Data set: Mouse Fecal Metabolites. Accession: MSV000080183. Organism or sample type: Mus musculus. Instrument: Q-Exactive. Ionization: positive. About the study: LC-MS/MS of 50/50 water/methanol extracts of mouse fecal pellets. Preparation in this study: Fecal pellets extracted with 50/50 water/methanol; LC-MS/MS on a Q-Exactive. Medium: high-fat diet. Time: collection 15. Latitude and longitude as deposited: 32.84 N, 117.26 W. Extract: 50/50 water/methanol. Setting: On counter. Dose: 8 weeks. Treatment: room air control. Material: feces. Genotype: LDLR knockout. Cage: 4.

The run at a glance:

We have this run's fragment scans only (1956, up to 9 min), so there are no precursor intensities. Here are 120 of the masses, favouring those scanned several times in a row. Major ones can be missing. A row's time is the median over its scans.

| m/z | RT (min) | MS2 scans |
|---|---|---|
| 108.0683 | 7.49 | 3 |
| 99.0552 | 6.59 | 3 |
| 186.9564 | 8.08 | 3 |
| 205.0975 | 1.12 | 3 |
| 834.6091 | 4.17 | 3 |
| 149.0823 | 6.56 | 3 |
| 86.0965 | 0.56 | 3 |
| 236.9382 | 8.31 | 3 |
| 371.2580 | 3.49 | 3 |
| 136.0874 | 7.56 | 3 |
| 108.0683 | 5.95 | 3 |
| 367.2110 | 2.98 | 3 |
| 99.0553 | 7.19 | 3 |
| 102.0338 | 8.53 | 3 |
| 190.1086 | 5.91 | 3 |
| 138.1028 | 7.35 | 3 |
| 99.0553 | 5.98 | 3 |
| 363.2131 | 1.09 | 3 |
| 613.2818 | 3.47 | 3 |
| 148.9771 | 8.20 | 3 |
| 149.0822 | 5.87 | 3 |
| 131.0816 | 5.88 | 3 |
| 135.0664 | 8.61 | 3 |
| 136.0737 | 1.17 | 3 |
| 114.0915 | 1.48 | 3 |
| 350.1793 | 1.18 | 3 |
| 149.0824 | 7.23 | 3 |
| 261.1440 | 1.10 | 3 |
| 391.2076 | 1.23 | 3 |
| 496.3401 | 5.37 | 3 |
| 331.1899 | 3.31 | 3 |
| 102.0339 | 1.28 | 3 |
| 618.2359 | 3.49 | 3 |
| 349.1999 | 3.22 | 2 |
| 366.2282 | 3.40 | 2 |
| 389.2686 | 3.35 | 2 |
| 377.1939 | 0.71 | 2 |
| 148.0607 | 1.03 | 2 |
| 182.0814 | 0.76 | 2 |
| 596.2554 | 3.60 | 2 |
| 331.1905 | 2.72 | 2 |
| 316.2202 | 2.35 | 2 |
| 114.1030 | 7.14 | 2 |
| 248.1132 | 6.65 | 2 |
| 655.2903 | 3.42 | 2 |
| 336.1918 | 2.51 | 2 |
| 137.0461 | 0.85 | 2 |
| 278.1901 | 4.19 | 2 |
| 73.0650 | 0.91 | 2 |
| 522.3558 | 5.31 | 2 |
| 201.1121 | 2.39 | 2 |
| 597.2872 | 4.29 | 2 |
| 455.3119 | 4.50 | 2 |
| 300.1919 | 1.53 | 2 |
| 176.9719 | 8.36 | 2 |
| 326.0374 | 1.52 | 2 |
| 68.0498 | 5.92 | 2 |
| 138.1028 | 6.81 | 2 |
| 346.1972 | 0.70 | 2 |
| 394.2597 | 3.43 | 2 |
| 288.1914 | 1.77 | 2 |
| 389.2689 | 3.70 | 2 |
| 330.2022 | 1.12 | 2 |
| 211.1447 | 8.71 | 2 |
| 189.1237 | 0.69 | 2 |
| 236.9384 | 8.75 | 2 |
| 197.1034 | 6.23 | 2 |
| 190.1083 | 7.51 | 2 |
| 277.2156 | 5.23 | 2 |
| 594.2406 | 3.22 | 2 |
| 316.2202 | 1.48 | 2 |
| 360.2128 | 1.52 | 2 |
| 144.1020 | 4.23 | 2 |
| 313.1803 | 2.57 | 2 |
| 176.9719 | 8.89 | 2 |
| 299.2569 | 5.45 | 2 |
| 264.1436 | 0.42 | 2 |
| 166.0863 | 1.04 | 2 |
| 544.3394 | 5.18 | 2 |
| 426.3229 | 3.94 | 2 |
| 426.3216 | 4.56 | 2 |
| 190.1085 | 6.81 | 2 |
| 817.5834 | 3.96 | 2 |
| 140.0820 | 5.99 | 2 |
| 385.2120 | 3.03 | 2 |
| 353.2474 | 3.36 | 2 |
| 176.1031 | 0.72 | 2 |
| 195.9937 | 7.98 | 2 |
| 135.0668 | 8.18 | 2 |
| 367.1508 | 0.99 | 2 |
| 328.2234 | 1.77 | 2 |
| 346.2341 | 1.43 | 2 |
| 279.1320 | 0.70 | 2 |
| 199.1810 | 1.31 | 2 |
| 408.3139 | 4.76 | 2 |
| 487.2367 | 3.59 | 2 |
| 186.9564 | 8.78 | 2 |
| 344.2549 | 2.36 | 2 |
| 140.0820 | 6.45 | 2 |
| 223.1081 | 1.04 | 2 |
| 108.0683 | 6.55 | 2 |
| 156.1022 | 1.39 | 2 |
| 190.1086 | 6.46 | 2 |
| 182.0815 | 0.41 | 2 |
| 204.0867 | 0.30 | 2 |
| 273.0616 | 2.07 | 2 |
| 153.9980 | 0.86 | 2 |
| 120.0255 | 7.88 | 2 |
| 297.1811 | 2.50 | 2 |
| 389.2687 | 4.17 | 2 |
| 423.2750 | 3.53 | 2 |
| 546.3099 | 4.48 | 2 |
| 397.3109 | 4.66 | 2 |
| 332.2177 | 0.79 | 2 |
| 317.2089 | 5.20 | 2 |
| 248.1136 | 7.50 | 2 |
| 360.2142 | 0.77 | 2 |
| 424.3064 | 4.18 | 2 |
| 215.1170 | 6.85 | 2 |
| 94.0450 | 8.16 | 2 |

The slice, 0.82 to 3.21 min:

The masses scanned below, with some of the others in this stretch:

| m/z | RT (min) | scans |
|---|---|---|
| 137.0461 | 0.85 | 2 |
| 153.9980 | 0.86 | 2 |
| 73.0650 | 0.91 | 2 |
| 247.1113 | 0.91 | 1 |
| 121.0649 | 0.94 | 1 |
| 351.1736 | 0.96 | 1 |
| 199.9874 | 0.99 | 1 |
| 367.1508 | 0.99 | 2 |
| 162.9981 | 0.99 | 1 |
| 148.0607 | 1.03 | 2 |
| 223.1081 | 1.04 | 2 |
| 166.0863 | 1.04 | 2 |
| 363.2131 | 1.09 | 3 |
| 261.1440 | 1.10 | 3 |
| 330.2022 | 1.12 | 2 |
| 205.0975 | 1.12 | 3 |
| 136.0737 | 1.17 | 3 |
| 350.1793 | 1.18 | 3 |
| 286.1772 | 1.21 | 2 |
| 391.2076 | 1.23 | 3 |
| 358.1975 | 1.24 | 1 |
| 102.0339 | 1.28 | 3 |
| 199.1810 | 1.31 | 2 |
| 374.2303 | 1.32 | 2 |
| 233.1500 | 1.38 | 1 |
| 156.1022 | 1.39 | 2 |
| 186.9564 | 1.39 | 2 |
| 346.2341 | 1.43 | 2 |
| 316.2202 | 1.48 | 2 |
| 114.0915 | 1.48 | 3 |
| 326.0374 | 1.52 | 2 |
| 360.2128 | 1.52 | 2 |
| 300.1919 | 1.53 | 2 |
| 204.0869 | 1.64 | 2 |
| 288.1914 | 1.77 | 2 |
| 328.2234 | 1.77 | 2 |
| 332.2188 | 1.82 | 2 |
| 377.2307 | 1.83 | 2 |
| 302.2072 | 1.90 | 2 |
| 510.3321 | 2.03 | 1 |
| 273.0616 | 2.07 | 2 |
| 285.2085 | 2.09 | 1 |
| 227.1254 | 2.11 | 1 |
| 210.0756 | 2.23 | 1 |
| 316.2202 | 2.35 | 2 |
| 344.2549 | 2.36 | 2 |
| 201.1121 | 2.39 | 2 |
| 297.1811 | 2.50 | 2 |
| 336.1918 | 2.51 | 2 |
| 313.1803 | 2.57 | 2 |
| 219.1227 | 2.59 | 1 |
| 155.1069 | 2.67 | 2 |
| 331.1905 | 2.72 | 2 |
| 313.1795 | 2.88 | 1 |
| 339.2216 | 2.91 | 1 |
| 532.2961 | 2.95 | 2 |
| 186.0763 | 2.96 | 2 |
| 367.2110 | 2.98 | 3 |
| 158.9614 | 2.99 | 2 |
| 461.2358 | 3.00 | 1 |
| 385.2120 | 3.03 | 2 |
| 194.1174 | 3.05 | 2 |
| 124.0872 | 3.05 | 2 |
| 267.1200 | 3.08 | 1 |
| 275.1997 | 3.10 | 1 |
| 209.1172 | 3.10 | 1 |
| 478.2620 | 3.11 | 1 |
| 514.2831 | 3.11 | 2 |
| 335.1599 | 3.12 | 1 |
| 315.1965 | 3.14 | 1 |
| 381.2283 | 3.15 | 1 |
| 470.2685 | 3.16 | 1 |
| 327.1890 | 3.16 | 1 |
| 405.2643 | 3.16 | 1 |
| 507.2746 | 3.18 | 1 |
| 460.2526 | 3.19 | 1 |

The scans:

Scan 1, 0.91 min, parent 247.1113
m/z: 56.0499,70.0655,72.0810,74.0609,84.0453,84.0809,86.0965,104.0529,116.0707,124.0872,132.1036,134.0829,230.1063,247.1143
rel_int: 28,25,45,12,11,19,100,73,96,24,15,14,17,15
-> [M+H]+ of C10H18N2O3S; a weak lead is Methionylproline, CSCCC(N)C(=O)N1CCCC1C(=O)O or something close to it. Estimated probability 0.69. Class: Carboxylic acids and derivatives.
Peaks:
- m/z 56.0499 C3H6N+
- m/z 70.0655 C4H8N+
- m/z 72.0810 C4H10N+
- m/z 74.0609 C3H8NO+
- m/z 84.0453 C4H6NO+
- m/z 84.0809 C5H10N+
- m/z 86.0965 C5H12N+
- m/z 104.0529 C4H10NS+
- m/z 116.0707 C5H10NO2+
- m/z 134.0829 C8H10N2+•

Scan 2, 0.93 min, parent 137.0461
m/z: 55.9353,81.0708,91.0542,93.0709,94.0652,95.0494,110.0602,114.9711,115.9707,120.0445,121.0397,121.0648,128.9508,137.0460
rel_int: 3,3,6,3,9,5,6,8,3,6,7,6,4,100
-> C5H5N4O+; most likely C5H4N4O as [M+H]+. No structure assigned.

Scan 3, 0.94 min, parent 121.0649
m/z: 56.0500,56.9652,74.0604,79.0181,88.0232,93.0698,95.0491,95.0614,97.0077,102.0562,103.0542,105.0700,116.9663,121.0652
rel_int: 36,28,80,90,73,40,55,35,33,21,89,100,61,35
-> Composition C8H9O+; not identified further.

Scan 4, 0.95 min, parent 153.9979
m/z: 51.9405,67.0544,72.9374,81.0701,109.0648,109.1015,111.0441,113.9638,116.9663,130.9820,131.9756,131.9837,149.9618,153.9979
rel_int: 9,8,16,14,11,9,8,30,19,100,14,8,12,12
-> Likely inorganic or metal-containing ion. Estimated probability 0.80.

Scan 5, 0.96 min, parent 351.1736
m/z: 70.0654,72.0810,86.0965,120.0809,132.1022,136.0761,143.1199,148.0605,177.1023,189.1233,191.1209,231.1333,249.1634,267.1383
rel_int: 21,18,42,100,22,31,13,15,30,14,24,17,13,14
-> C14H27N2O8+; most likely C14H26N2O8 as [M+H]+. No structure assigned. Estimated probability 0.71.
Peaks:
- m/z 70.0654 C4H8N+
- m/z 72.0810 C4H10N+
- m/z 86.0965 C5H12N+
- m/z 120.0809 C8H10N+
- m/z 132.1022 C6H14NO2+
- m/z 136.0761 C8H10NO+
- m/z 148.0605 C5H10NO4+
- m/z 177.1023 C10H13N2O+
- m/z 189.1233 C8H17N2O3+
- m/z 231.1333 C10H19N2O4+

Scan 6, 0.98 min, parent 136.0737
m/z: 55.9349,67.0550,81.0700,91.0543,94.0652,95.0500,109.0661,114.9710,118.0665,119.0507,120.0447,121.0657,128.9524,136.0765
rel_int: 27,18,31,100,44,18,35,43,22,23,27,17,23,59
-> Low-mass fragments fit 94.0652 C6H8N+, 81.0700 C6H9+, 67.0550 C5H7+. Formula: undetermined. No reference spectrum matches.

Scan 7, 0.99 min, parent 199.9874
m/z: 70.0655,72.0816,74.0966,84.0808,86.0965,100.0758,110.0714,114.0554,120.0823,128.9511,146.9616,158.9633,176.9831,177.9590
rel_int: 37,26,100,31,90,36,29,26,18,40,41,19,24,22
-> Reads as iron adduct ion (FeC5H8N2O3+). A better scan would help confirm this. Estimated probability 0.92.

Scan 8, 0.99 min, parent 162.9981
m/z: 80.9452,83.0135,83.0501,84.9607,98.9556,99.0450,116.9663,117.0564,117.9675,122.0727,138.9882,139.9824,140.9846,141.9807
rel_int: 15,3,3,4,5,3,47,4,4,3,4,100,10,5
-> Likely inorganic or metal-containing ion. Estimated probability 0.80.

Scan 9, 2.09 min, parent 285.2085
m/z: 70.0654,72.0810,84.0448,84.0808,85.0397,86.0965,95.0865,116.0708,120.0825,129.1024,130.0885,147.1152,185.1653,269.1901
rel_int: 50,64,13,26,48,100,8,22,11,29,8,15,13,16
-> Low-mass fragments fit 95.0865 C7H11+, 86.0965 C5H12N+, 85.0397 C3H5N2O+, 84.0808 C5H10N+, 84.0448 C4H6NO+, 72.0810 C4H10N+, 70.0654 C4H8N+. Formula: undetermined. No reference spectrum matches.

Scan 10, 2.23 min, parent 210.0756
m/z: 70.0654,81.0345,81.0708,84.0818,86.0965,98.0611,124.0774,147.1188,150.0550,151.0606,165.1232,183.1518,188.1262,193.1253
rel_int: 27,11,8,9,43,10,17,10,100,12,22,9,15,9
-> Ion formula probably C10H12NO4+. Estimated probability 0.86.
Peaks:
- m/z 70.0654 C4H8N+
- m/z 81.0345 C5H5O+
- m/z 81.0708 C6H9+
- m/z 98.0611 C5H8NO+
- m/z 150.0550 C8H8NO2+

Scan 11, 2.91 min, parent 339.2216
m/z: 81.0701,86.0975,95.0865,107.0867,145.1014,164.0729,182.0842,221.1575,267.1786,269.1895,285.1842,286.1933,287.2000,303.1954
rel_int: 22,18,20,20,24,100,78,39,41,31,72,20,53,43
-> Low-mass fragments fit 145.1014 C11H13+, 107.0867 C8H11+, 95.0865 C7H11+, 86.0975 C5H12N+, 81.0701 C6H9+. Formula: undetermined. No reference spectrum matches.

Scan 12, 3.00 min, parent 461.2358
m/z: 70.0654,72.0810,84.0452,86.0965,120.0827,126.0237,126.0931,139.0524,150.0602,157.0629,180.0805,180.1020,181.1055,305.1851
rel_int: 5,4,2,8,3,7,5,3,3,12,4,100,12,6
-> Ion formula probably C26H37O5S+. This ion alone may not settle the call. Much of the strong signal is not assigned to this ion.

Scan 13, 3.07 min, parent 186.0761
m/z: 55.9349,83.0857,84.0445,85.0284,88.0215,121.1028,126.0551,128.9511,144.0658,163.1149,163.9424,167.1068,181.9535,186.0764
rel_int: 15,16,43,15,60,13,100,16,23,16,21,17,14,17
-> Composition C8H12NO4+; not identified further.

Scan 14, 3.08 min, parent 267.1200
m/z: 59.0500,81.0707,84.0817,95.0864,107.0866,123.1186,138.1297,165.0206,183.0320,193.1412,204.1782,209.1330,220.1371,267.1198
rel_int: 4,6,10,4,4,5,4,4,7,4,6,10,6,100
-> Low-mass fragments fit 107.0866 C8H11+, 95.0864 C7H11+, 81.0707 C6H9+, 59.0500 C3H7O+. Formula: undetermined. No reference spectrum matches.

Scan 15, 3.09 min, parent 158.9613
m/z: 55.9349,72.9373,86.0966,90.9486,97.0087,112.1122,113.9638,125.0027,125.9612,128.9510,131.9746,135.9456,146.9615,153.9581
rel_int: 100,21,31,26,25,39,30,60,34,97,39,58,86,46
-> Likely salt cluster ion. Estimated probability 0.80.

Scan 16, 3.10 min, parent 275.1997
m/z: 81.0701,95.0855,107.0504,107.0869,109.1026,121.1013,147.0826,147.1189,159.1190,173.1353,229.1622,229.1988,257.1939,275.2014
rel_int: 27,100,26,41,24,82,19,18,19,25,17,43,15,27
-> Composition C18H27O2+; not identified further. A better scan would help confirm this.

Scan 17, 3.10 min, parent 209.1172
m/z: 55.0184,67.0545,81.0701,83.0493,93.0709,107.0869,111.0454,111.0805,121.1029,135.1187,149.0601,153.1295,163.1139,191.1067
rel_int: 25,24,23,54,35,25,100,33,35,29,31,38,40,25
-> Mass differences fit H2O to 191.1067. Low-mass fragments fit 93.0709 C7H9+, 81.0701 C6H9+, 67.0545 C5H7+, 55.0184 C3H3O+. Formula: undetermined. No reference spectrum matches.

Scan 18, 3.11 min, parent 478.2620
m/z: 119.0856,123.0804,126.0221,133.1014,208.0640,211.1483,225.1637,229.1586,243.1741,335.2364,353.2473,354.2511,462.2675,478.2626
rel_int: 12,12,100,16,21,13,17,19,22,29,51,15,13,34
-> C26H40NO5S+; most likely C26H43NO7S as [M+H-2H2O]+. No structure assigned. Estimated probability 0.73.
Candidates, with the chance of each:
- 7% CC(CCC(=O)NCCS(=O)(=O)O)C1CCC2C3C=CC4CC(=O)CCC4(C)C3CC(O)C12C as [M+H-H2O]+ (in silico)
- 4% CC(CCC(=O)NCCS(=O)(=O)O)C1CCC2=C3CCC4CC(=O)CCC4(C)C3C=CC21C as [M+H]+ (in silico)
- 89% none of these
Peaks:
- m/z 119.0856 C9H11+
- m/z 123.0804 C8H11O+
- m/z 126.0221 C2H8NO3S+
- m/z 133.1014 C10H13+
- m/z 208.0640 C7H14NO4S+
- m/z 211.1483 C16H19+
- m/z 225.1637 C17H21+
- m/z 229.1586 C16H21O+
- m/z 243.1741 C17H23O+
- m/z 335.2364 C24H31O+
- m/z 353.2473 C24H33O2+
- m/z 478.2626 precursor

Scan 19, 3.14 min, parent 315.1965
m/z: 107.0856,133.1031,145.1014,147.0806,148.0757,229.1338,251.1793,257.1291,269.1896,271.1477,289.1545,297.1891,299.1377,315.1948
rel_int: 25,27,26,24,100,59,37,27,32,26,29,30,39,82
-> Mass differences fit CH2O2 + H2O to 251.1793. Low-mass fragments fit 145.1014 C11H13+, 107.0856 C8H11+. Formula: undetermined. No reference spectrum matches.

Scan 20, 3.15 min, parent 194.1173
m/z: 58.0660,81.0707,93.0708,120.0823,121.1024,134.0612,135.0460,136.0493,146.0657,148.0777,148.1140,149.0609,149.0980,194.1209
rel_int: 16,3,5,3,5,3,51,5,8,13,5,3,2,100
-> Low-mass fragments fit 121.1024 C9H13+, 93.0708 C7H9+, 81.0707 C6H9+, 58.0660 C3H8N+. Formula: undetermined. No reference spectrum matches.

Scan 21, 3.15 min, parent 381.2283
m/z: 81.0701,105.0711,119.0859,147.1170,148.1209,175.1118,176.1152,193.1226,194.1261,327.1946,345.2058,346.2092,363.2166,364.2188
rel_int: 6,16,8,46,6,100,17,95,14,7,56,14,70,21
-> C21H33O6+; most likely C21H32O6 as [M+H]+. No structure assigned. Estimated probability 0.75.
Peaks:
- m/z 81.0701 C6H9+
- m/z 105.0711 C8H9+
- m/z 119.0859 C9H11+
- m/z 147.1170 C11H15+
- m/z 175.1118 C12H15O+
- m/z 193.1226 C12H17O2+
- m/z 327.1946 C21H27O3+
- m/z 345.2058 C21H29O4+
- m/z 363.2166 C21H31O5+

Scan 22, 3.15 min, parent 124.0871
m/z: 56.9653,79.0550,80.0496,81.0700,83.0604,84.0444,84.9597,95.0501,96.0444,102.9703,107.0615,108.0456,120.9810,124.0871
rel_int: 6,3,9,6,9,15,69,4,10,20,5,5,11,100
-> Ion formula probably C6H10N3+.

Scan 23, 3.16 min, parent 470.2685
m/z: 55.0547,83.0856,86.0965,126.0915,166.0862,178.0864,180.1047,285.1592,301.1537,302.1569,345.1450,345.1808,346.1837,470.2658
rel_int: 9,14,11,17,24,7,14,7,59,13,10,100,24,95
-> Low-mass fragments fit 86.0965 C5H12N+, 83.0856 C6H11+, 55.0547 C4H7+. Formula: undetermined. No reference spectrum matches.

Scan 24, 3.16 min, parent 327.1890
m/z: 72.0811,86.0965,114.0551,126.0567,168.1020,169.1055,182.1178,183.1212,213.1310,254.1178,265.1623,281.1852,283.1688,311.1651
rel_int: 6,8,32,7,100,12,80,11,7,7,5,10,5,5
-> C16H27N2O5+; most likely C16H26N2O5 as [M+H]+. No structure assigned. Estimated probability 0.71.
Peaks:
- m/z 72.0811 C4H10N+
- m/z 86.0965 C5H12N+
- m/z 114.0551 C5H8NO2+
- m/z 168.1020 C9H14NO2+
- m/z 182.1178 C10H16NO2+
- m/z 281.1852 C15H25N2O3+

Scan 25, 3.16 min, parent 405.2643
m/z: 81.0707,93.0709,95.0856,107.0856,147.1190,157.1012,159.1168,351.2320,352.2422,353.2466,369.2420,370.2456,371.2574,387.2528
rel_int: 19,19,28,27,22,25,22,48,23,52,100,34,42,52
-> Mass differences fit H2O to 387.2528, 2 H2O to 369.2420, 3 H2O to 351.2320. Low-mass fragments fit 159.1168 C12H15+, 157.1012 C12H13+, 107.0856 C8H11+, 95.0856 C7H11+, 93.0709 C7H9+, 81.0707 C6H9+. Formula: undetermined. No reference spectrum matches.

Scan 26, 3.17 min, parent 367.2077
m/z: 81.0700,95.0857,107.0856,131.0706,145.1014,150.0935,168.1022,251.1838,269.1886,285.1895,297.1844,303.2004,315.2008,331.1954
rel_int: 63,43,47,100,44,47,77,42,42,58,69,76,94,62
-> Ion formula probably C18H32NaO6+. This ion alone may not settle the call. Much of the strong signal is not assigned to this ion.

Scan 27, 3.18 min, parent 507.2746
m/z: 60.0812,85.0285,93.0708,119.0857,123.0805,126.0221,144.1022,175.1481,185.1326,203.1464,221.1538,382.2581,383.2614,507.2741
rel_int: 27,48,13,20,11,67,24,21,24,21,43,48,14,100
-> C23H43N2O8S+; most likely C23H42N2O8S as [M+H]+. No structure assigned. Estimated probability 0.78.
Candidates for C23H42N2O8S [M+H]+, with the chance of each:
- 11% C[N+](C)(C)CC(CC(=O)[O-])OC(=O)CCCCCCCC=CCCCC(=O)NCCS(=O)(=O)O (in silico)
- 89% none of these
Peaks:
- m/z 60.0812 C3H10N+
- m/z 85.0285 C4H5O2+
- m/z 93.0708 C7H9+
- m/z 119.0857 C9H11+
- m/z 123.0805 C8H11O+
- m/z 126.0221 C2H8NO3S+
- m/z 144.1022 C7H14NO2+
- m/z 175.1481 C13H19+
- m/z 185.1326 C14H17+
- m/z 203.1464 C11H23OS+
- m/z 221.1538 C14H21O2+
- m/z 382.2581 C21H36NO5+
- m/z 507.2741 precursor

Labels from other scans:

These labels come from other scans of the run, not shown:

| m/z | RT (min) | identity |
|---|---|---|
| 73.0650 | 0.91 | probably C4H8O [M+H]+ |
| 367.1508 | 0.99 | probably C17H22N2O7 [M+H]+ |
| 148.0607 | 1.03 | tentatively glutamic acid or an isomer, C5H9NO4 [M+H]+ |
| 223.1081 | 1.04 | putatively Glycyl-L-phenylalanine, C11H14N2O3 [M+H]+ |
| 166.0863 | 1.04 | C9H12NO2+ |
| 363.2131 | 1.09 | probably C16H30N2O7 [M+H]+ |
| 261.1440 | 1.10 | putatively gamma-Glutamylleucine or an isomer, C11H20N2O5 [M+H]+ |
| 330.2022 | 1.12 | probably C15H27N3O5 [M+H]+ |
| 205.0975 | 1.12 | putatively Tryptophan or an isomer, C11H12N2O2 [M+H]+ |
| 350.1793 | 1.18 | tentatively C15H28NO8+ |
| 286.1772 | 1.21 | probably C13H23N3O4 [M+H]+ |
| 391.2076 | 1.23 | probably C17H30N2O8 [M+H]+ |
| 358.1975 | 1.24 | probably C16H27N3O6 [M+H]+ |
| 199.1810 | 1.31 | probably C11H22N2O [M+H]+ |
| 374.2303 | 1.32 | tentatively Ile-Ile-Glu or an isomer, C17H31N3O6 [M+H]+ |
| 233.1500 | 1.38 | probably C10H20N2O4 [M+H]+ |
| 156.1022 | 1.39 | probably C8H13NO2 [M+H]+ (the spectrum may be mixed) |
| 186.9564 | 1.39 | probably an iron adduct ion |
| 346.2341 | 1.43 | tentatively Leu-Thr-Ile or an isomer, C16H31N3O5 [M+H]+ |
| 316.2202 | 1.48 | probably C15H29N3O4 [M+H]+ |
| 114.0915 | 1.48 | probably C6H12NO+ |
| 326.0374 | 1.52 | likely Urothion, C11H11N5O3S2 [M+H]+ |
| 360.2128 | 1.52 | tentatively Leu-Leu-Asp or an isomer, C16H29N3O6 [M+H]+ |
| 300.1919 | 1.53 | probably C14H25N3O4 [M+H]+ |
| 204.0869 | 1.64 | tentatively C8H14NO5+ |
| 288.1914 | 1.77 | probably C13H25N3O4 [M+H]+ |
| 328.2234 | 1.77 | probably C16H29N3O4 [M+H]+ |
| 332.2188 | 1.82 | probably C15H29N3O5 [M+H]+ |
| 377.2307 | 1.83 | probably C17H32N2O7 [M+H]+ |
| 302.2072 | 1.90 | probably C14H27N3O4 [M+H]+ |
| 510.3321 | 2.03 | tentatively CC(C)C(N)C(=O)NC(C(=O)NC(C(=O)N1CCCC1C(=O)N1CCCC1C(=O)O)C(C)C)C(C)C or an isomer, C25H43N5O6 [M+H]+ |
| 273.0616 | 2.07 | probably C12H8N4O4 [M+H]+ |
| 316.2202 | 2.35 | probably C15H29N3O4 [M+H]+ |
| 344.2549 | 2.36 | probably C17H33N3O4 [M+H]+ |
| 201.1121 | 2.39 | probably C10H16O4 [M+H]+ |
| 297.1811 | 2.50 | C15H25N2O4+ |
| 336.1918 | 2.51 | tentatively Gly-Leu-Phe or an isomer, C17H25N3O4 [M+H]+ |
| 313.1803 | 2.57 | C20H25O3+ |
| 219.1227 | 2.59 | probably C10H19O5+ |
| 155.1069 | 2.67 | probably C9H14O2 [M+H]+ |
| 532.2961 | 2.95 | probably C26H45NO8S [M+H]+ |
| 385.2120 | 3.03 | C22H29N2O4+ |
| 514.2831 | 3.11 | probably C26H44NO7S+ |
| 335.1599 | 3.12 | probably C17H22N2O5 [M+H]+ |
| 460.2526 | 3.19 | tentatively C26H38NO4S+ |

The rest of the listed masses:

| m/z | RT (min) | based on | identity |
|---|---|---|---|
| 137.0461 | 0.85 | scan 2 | probably C5H4N4O [M+H]+ |
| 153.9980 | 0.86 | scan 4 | probably an inorganic or metal-containing ion |
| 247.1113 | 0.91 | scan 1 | tentatively Methionylproline or an isomer, C10H18N2O3S [M+H]+ |
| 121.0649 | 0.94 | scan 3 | probably C8H9O+ |
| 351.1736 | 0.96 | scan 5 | probably C14H26N2O8 [M+H]+ |
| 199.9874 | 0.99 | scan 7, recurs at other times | probably an iron adduct ion (perhaps background, or a peak's tail) |
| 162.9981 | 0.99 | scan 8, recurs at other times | probably an inorganic or metal-containing ion (perhaps background, or a peak's tail) |
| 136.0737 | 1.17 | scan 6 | unlabelled |
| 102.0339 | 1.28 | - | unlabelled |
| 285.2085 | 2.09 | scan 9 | unlabelled |
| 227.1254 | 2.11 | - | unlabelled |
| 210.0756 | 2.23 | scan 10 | tentatively C10H12NO4+ |
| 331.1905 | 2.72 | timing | probably [2M+Na]+ of the molecule that gives 155.1069 (C9H14O2) |
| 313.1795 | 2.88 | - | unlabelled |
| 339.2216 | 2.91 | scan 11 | unlabelled |
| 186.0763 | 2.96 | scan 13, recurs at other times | probably C8H12NO4+ (perhaps background, or a peak's tail) |
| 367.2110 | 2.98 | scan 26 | tentatively C18H32NaO6+ (the spectrum may be mixed) |
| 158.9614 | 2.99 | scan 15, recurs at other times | probably a salt cluster ion (perhaps background, or a peak's tail) |
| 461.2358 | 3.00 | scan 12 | tentatively C26H37O5S+ (the spectrum may be mixed) |
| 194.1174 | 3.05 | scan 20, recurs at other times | unlabelled (perhaps background, or a peak's tail) |
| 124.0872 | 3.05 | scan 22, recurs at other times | tentatively C6H10N3+ (perhaps background, or a peak's tail) |
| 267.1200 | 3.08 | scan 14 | unlabelled |
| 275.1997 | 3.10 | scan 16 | probably C18H27O2+ |
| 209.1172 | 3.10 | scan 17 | unlabelled |
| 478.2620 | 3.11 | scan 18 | probably C26H43NO7S [M+H-2H2O]+ |
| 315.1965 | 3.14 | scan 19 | unlabelled |
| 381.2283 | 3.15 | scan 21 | probably C21H32O6 [M+H]+ |
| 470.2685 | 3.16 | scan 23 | unlabelled |
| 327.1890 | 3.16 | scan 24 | probably C16H26N2O5 [M+H]+ |
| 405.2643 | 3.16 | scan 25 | unlabelled |
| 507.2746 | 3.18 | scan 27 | probably C23H42N2O8S [M+H]+ |

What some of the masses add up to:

- At 2.67 min, 2 masses probably come from one molecule, C9H14O2: 155.1069 [M+H]+ and 331.1905 [2M+Na]+.